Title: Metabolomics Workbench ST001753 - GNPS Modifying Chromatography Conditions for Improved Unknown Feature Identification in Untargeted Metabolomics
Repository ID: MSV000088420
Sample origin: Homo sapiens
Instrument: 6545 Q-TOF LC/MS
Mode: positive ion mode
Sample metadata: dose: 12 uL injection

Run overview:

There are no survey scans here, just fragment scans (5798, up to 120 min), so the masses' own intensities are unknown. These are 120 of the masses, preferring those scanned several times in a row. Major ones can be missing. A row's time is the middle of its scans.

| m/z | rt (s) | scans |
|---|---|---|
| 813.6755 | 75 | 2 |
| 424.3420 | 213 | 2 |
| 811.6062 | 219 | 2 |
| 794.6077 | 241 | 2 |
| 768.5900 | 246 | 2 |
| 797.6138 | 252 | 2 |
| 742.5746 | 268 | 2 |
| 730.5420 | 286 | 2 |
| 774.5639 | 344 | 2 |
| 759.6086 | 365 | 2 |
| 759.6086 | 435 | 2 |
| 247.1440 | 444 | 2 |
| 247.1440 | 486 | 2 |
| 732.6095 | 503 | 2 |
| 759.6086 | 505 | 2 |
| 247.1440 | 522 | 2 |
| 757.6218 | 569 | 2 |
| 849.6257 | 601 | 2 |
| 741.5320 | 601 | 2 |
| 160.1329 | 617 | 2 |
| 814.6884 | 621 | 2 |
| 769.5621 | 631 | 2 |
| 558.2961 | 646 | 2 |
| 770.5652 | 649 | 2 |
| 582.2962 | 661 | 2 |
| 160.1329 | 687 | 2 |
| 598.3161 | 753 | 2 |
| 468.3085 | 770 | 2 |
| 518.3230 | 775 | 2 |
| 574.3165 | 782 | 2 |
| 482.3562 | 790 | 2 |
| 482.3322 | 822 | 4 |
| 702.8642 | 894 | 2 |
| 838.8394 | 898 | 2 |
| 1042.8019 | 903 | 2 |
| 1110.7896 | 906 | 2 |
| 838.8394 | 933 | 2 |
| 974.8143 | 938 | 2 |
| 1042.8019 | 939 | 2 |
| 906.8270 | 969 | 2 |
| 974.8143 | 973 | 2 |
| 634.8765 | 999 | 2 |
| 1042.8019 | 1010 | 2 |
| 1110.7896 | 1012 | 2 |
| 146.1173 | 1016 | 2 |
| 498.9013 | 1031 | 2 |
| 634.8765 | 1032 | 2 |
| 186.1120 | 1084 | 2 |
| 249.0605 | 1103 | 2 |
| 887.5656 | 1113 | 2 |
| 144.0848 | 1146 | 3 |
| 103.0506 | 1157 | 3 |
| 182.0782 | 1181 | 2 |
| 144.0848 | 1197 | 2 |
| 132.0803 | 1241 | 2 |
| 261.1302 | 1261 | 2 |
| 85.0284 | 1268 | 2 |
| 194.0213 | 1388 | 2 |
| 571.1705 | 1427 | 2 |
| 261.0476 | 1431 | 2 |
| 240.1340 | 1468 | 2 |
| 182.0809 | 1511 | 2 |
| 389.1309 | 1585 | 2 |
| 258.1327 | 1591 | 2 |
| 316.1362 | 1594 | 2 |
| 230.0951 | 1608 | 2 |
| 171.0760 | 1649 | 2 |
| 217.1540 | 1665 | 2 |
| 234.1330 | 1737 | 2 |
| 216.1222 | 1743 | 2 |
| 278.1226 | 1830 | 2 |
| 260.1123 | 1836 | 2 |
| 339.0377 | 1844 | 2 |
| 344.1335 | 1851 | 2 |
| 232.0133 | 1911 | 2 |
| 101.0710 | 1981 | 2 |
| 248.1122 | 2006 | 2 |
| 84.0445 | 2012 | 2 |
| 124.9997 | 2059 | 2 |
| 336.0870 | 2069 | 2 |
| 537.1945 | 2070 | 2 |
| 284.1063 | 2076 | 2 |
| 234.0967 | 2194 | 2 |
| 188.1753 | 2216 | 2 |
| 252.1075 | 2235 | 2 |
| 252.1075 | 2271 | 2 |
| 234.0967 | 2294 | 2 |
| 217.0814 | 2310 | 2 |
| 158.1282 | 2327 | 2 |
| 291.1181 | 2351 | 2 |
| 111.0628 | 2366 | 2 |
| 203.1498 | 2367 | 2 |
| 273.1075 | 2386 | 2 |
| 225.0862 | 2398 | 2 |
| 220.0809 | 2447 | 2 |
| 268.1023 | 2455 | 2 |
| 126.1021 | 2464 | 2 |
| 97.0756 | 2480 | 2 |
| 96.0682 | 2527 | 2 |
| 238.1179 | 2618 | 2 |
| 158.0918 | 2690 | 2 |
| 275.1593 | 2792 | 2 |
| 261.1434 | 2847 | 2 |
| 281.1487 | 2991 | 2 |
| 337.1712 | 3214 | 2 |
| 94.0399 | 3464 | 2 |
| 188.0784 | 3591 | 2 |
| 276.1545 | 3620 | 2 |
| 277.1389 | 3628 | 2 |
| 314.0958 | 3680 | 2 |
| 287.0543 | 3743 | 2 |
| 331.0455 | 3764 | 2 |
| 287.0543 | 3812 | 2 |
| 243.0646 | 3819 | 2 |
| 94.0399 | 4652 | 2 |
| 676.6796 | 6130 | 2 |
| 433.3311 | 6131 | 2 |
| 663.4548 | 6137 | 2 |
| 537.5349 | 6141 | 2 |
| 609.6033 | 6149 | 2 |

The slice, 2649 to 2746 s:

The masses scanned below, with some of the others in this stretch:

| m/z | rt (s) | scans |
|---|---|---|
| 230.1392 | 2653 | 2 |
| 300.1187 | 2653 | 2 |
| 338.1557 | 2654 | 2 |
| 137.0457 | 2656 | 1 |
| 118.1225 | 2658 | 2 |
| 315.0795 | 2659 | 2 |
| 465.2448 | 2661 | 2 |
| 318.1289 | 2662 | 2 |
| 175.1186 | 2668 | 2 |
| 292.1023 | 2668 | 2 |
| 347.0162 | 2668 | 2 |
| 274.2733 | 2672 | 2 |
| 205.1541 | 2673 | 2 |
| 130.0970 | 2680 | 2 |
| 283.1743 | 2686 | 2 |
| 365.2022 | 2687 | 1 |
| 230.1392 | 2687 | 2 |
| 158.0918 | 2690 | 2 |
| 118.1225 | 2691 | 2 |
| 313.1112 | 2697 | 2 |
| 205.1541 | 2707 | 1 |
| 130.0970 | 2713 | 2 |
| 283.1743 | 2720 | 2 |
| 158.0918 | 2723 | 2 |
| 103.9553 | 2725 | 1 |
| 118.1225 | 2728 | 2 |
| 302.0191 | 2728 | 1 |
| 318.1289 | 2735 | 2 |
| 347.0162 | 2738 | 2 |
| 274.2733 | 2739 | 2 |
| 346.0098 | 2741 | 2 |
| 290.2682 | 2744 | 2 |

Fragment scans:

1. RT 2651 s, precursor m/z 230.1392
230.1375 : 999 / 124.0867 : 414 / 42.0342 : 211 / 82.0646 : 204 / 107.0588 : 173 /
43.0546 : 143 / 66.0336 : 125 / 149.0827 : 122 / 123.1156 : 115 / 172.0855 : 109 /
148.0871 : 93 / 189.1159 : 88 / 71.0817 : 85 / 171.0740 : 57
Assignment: Fragments with one fitting formula: 82.0646 C5H8N+, 66.0336 C4H4N+, 43.0546 C3H7+, 42.0342 C2H4N+. Formula: undetermined. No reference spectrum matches.

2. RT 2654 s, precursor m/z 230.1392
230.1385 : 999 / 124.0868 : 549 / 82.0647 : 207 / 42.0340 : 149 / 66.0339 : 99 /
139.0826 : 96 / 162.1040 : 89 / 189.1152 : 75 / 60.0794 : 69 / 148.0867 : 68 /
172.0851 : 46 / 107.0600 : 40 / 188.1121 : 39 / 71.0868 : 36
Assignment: Composition C12H16N5+; not identified further.

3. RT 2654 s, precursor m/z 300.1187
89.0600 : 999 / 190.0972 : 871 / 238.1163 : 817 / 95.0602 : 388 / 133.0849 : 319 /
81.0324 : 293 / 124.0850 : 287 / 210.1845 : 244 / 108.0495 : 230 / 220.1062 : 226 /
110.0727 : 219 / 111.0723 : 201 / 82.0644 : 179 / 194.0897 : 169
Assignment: Ion C12H18N3O6+, likely [M+H]+ of C12H17N3O6; structure open.
Structure candidates, most likely first: <small>D</small>-Fructose-<small>L</small>-histidine, O=C(O)C(Cc1cnc[nH]1)NCC(=O)C(O)C(O)C(O)CO as [M+H-H2O]+ (0.10); O=C(C=C(O)C(O)CO)CNC(Cc1cnc[nH]1)C(=O)O as [M+H]+ (in silico) (0.03); other (0.87)

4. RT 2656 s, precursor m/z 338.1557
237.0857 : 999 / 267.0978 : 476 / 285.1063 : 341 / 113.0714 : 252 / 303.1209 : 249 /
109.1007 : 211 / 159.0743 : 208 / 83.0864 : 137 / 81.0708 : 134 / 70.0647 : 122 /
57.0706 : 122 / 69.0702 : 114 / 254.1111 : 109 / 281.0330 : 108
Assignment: Ion C12H24N3O8+, likely [M+H]+ of C12H23N3O8; structure open.
Structure candidates for C12H23N3O8 [M+H]+, most likely first: NC(=O)NCCCC(NCC(=O)C(O)C(O)C(O)CO)C(=O)O (in silico) (0.11); NC(=O)NCCCC(NCC1(O)OC(CO)C(O)C1O)C(=O)O (in silico) (0.03); other (0.86)

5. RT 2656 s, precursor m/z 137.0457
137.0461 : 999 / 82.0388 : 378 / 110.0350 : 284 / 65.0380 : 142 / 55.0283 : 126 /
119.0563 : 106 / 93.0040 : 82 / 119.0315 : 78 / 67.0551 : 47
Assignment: Ion C5H5N4O+, likely [M+H]+ of C5H4N4O; structure open.
Structure candidates for C5H4N4O [M+H]+, most likely first: Hypoxanthine, Oc1ncnc2nc[nH]c12 (0.18); 3,4-dihydroimidazo[4,5-b]pyrazin-5-one, O=c1cnc2nc[nH]c2[nH]1 (0.04); Allopurinol, Oc1ncnc2n[nH]cc12 (0.03); other (0.75)

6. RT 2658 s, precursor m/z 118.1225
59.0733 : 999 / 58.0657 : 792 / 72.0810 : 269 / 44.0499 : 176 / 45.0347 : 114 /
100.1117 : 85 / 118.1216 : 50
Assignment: Losses from the precursor: C2H6O to 72.0810. Likely N,N-Diethylethanolamine, CCN(CC)CCO (C6H15NO, [M+H]+).
Structure candidates for C6H15NO [M+H]+, most likely first: N,N-Diethylethanolamine, CCN(CC)CCO (0.80); other (0.20)

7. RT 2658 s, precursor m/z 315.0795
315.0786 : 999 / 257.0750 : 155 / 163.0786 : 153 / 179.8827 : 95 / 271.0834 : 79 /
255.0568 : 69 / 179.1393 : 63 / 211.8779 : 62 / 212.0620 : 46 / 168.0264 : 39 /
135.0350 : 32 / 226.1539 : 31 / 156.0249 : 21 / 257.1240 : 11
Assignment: Ion formula probably C16H15N2O3S+.

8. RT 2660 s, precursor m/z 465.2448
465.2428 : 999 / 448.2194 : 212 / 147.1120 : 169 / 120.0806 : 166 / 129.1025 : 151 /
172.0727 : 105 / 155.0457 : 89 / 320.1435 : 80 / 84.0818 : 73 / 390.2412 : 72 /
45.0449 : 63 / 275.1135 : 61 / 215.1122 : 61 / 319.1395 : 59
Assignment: Losses from the precursor: NH3 to 448.2194. Ion formula probably C21H33N6O6+.

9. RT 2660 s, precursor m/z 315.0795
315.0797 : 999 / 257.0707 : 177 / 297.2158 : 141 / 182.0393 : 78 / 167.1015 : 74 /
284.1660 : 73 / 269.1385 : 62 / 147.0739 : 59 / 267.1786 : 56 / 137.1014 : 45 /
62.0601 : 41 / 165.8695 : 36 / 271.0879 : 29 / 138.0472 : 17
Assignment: Ion formula probably C10H16N2NaO8+.

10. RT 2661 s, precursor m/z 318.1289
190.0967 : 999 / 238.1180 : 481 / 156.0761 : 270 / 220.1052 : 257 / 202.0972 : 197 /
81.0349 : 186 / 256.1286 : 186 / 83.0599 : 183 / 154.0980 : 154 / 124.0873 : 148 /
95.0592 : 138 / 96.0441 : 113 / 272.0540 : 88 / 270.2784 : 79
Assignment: Ion C12H20N3O7+, likely [M+H]+ of C12H19N3O7; structure open.
Structure candidates for C12H19N3O7 [M+H]+, most likely first: <small>D</small>-Fructose-<small>L</small>-histidine, O=C(O)C(Cc1cnc[nH]1)NCC(=O)C(O)C(O)C(O)CO (0.19); N-(1-Deoxy-1-fructosyl)histidine, O=C(O)C(Cc1c[nH]cn1)NCC1(O)OC(CO)C(O)C1O (0.12); O=C(O)C(Cc1cnc[nH]1)NCC1(O)OCC(O)C(O)C1O (0.05); other (0.64)

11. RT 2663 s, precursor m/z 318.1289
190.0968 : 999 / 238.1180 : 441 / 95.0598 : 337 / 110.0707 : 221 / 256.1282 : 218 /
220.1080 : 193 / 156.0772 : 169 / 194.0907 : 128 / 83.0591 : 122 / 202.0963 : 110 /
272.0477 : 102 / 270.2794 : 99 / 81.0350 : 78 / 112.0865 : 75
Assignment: Ion C12H20N3O7+, likely [M+H]+ of C12H19N3O7; structure open.
Structure candidates for C12H19N3O7 [M+H]+, most likely first: <small>D</small>-Fructose-<small>L</small>-histidine, O=C(O)C(Cc1cnc[nH]1)NCC(=O)C(O)C(O)C(O)CO (0.19); N-(1-Deoxy-1-fructosyl)histidine, O=C(O)C(Cc1c[nH]cn1)NCC1(O)OC(CO)C(O)C1O (0.12); O=C(O)C(Cc1cnc[nH]1)NCC1(O)OCC(O)C(O)C1O (0.05); other (0.64)

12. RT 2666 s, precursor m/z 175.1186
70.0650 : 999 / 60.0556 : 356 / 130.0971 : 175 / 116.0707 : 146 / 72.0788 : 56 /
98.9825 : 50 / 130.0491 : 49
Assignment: Putatively Arginine (C6H14N4O2, [M+H]+): C(=N)(N)NCCCC(N)C(=O)O

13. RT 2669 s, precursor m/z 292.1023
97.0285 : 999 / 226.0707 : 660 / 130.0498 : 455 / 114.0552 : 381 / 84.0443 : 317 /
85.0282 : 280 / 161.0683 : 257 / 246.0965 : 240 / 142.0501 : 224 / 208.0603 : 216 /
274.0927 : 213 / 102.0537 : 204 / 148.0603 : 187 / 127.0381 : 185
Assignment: Composition C11H18NO8+; not identified further. Likely class: Carboxylic acids and derivatives.

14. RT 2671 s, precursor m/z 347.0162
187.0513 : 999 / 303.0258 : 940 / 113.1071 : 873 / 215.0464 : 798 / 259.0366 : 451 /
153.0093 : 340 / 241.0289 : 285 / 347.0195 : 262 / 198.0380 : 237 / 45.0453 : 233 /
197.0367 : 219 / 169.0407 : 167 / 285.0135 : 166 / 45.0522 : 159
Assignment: Losses from the precursor: CO2 to 303.0258. Fragments with one fitting formula: 113.1071 C6H13N2+. Formula: undetermined. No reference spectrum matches.

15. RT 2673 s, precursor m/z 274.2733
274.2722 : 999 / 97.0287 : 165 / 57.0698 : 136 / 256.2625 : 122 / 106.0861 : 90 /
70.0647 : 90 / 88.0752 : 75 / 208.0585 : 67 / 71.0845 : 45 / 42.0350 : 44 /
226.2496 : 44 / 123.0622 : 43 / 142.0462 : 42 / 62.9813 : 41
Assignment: Losses from the precursor: H2O to 256.2625. Composition C16H36NO2+; not identified further.

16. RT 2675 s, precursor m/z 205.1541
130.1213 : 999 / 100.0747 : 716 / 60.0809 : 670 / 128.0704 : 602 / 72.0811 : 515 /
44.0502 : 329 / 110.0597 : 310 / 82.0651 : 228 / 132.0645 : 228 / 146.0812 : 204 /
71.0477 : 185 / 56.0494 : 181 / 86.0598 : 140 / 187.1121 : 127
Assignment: Losses from the precursor: C3H9N to 146.0812, C2H5NO2 to 130.1213. Ion formula probably C9H21N2O3+.

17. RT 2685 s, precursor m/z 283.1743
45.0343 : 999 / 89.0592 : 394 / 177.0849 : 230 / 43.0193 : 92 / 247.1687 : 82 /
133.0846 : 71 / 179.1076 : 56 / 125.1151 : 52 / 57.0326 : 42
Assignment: [M+H]+ of C12H26O7; best candidate, uncertain: Hexaethylene glycol, OCCOCCOCCOCCOCCOCCO. The call may need more than this one scan.
Structure candidates for C12H26O7 [M+H]+, most likely first: Hexaethylene glycol, OCCOCCOCCOCCOCCOCCO (0.61); other (0.39)

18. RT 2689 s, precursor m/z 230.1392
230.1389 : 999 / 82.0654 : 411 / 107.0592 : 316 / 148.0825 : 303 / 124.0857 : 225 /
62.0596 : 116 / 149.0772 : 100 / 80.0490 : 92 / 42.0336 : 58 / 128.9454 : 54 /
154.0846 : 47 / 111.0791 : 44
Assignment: Composition C12H16N5+; not identified further.

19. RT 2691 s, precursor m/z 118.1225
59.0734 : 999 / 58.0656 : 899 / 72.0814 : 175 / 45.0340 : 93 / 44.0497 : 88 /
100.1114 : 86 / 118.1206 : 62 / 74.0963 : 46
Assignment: Losses from the precursor: C2H6O to 72.0814. Likely N,N-Diethylethanolamine, CCN(CC)CCO (C6H15NO, [M+H]+). Likely class: Organonitrogen compounds.
Structure candidates for C6H15NO [M+H]+, most likely first: N,N-Diethylethanolamine, CCN(CC)CCO (0.80); other (0.20)

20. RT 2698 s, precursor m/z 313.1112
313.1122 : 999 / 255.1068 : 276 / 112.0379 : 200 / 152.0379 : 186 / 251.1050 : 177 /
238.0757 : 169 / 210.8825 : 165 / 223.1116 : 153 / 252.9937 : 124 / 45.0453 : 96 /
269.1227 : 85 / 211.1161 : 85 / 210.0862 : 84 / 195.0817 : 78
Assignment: Losses from the precursor: CO2 to 269.1227. Formula: undetermined. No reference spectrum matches.

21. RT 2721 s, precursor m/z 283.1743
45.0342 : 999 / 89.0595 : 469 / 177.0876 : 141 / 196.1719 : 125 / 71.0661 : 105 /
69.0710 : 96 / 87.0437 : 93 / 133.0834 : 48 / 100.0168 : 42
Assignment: [M+H]+ of C12H26O7; best candidate, uncertain: Hexaethylene glycol, OCCOCCOCCOCCOCCOCCO. Likely class: Organooxygen compounds.
Structure candidates for C12H26O7 [M+H]+, most likely first: Hexaethylene glycol, OCCOCCOCCOCCOCCOCCO (0.68); other (0.32)

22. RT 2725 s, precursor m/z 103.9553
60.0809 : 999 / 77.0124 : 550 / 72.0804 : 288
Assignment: Formula: undetermined. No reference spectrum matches.

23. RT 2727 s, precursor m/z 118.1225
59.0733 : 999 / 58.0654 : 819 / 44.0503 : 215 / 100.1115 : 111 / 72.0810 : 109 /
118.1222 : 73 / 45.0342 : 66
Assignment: Losses from the precursor: H2O to 100.1115, C2H6O to 72.0810. Likely N,N-Diethylethanolamine, CCN(CC)CCO (C6H15NO, [M+H]+). Likely class: Organonitrogen compounds.
Structure candidates for C6H15NO [M+H]+, most likely first: N,N-Diethylethanolamine, CCN(CC)CCO (0.80); other (0.20)

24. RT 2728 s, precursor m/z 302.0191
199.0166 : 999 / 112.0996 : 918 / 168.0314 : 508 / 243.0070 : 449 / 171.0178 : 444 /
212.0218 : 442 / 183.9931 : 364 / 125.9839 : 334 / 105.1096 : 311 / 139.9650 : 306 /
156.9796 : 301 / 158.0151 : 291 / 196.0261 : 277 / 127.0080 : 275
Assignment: Formula: undetermined. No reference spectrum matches.

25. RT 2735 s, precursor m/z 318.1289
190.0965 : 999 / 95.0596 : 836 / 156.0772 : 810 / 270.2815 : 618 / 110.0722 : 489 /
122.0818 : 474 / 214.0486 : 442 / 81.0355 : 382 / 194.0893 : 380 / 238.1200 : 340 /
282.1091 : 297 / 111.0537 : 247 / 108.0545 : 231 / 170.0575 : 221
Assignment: Losses from the precursor: 2 H2O to 282.1091, C6H10O5 to 156.0772. Ion formula probably C12H20N3O7+. Likely class: Carboxylic acids and derivatives.

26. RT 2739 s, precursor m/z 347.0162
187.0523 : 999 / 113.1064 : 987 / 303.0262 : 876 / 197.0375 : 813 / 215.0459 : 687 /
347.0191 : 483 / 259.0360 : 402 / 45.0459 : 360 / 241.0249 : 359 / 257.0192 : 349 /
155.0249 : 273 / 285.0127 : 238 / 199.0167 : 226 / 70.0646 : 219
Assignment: Losses from the precursor: CO2 to 303.0262. Fragments with one fitting formula: 113.1064 C6H13N2+, 70.0646 C4H8N+. Possible markers: 70.0646 (proline immonium). Tentative formulas, best first: C9H14N2NaO7P2+, score 0.09. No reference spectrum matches.

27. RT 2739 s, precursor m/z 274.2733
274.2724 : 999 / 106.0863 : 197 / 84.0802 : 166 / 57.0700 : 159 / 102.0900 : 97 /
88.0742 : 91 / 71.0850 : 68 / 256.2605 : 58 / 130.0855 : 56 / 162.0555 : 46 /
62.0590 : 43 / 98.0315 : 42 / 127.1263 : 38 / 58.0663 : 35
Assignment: Tentatively Lauryldiethanolamine, CCCCCCCCCCCCN(CCO)CCO or a related isomer (C16H35NO2, [M+H]+). A better scan would help confirm this.

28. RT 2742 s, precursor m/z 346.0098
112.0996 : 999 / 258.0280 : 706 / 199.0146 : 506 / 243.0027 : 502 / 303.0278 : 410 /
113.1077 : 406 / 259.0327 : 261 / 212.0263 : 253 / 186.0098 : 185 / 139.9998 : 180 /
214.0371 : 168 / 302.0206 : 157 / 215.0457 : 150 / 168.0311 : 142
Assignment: Losses from the precursor: CO2 to 302.0206. Fragments with one fitting formula: 113.1077 C6H13N2+. Formula: undetermined. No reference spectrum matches.

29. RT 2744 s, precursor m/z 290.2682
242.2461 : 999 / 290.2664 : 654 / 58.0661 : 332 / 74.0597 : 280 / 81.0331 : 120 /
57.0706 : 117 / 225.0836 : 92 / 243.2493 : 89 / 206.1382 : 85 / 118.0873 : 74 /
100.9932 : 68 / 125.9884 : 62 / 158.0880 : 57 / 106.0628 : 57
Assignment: Fragments with one fitting formula: 74.0597 C3H8NO+, 58.0661 C3H8N+, 57.0706 C4H9+. Tentative formulas, best first: C16H36NO3+, score 0.61. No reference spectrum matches.

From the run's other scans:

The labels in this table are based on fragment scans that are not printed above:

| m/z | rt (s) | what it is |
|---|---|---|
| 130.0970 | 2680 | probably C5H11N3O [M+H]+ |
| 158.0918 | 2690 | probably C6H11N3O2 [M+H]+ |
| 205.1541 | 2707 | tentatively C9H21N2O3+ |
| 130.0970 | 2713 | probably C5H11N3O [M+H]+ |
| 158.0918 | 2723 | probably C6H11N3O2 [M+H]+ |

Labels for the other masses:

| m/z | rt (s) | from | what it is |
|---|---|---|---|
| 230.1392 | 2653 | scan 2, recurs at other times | C12H16N5+ (perhaps background, or a peak's tail) |
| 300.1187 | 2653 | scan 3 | probably C12H17N3O6 [M+H]+ |
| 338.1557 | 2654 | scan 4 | probably C12H23N3O8 [M+H]+ |
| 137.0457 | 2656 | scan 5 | probably C5H4N4O [M+H]+ |
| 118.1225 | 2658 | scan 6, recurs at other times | likely N,N-Diethylethanolamine, C6H15NO [M+H]+, usually a lab contaminant (perhaps background, or a peak's tail) |
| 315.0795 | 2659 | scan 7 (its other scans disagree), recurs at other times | tentatively C16H15N2O3S+ (perhaps background, or a peak's tail) |
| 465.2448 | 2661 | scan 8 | tentatively C21H33N6O6+ |
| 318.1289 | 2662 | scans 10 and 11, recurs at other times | probably C12H19N3O7 [M+H]+ (perhaps background, or a peak's tail) |
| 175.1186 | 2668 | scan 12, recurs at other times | putatively Arginine, C6H14N4O2 [M+H]+ (perhaps background, or a peak's tail) |
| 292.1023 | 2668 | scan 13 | C11H18NO8+ |
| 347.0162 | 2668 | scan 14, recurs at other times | unknown (perhaps background, or a peak's tail) |
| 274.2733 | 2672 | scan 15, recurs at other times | probably C16H36NO2+ (perhaps background, or a peak's tail) |
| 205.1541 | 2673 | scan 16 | tentatively C9H21N2O3+ |
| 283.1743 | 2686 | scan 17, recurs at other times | tentatively Hexaethylene glycol, C12H26O7 [M+H]+, usually a lab contaminant (perhaps background, or a peak's tail) |
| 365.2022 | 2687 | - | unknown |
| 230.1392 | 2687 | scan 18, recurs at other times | probably C12H16N5+ (perhaps background, or a peak's tail) |
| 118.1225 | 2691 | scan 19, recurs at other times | likely N,N-Diethylethanolamine, C6H15NO [M+H]+, usually a lab contaminant (perhaps background, or a peak's tail) |
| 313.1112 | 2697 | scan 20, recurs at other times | unknown (perhaps background, or a peak's tail) |
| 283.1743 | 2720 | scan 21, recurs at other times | tentatively Hexaethylene glycol, C12H26O7 [M+H]+, usually a lab contaminant (perhaps background, or a peak's tail) |
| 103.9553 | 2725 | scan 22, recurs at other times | unknown (perhaps background, or a peak's tail) |
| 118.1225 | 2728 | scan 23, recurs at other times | likely N,N-Diethylethanolamine, C6H15NO [M+H]+, usually a lab contaminant (perhaps background, or a peak's tail) |
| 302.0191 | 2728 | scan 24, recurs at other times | unknown (perhaps background, or a peak's tail) |
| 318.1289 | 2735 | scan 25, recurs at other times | tentatively C12H20N3O7+ (perhaps background, or a peak's tail) |
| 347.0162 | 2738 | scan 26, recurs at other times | unknown (perhaps background, or a peak's tail) |
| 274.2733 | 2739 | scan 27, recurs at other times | tentatively Lauryldiethanolamine or an isomer, C16H35NO2 [M+H]+, usually a lab contaminant (perhaps background, or a peak's tail) |
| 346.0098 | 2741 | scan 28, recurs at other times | unknown (perhaps background, or a peak's tail) |
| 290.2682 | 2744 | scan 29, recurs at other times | unknown (perhaps background, or a peak's tail) |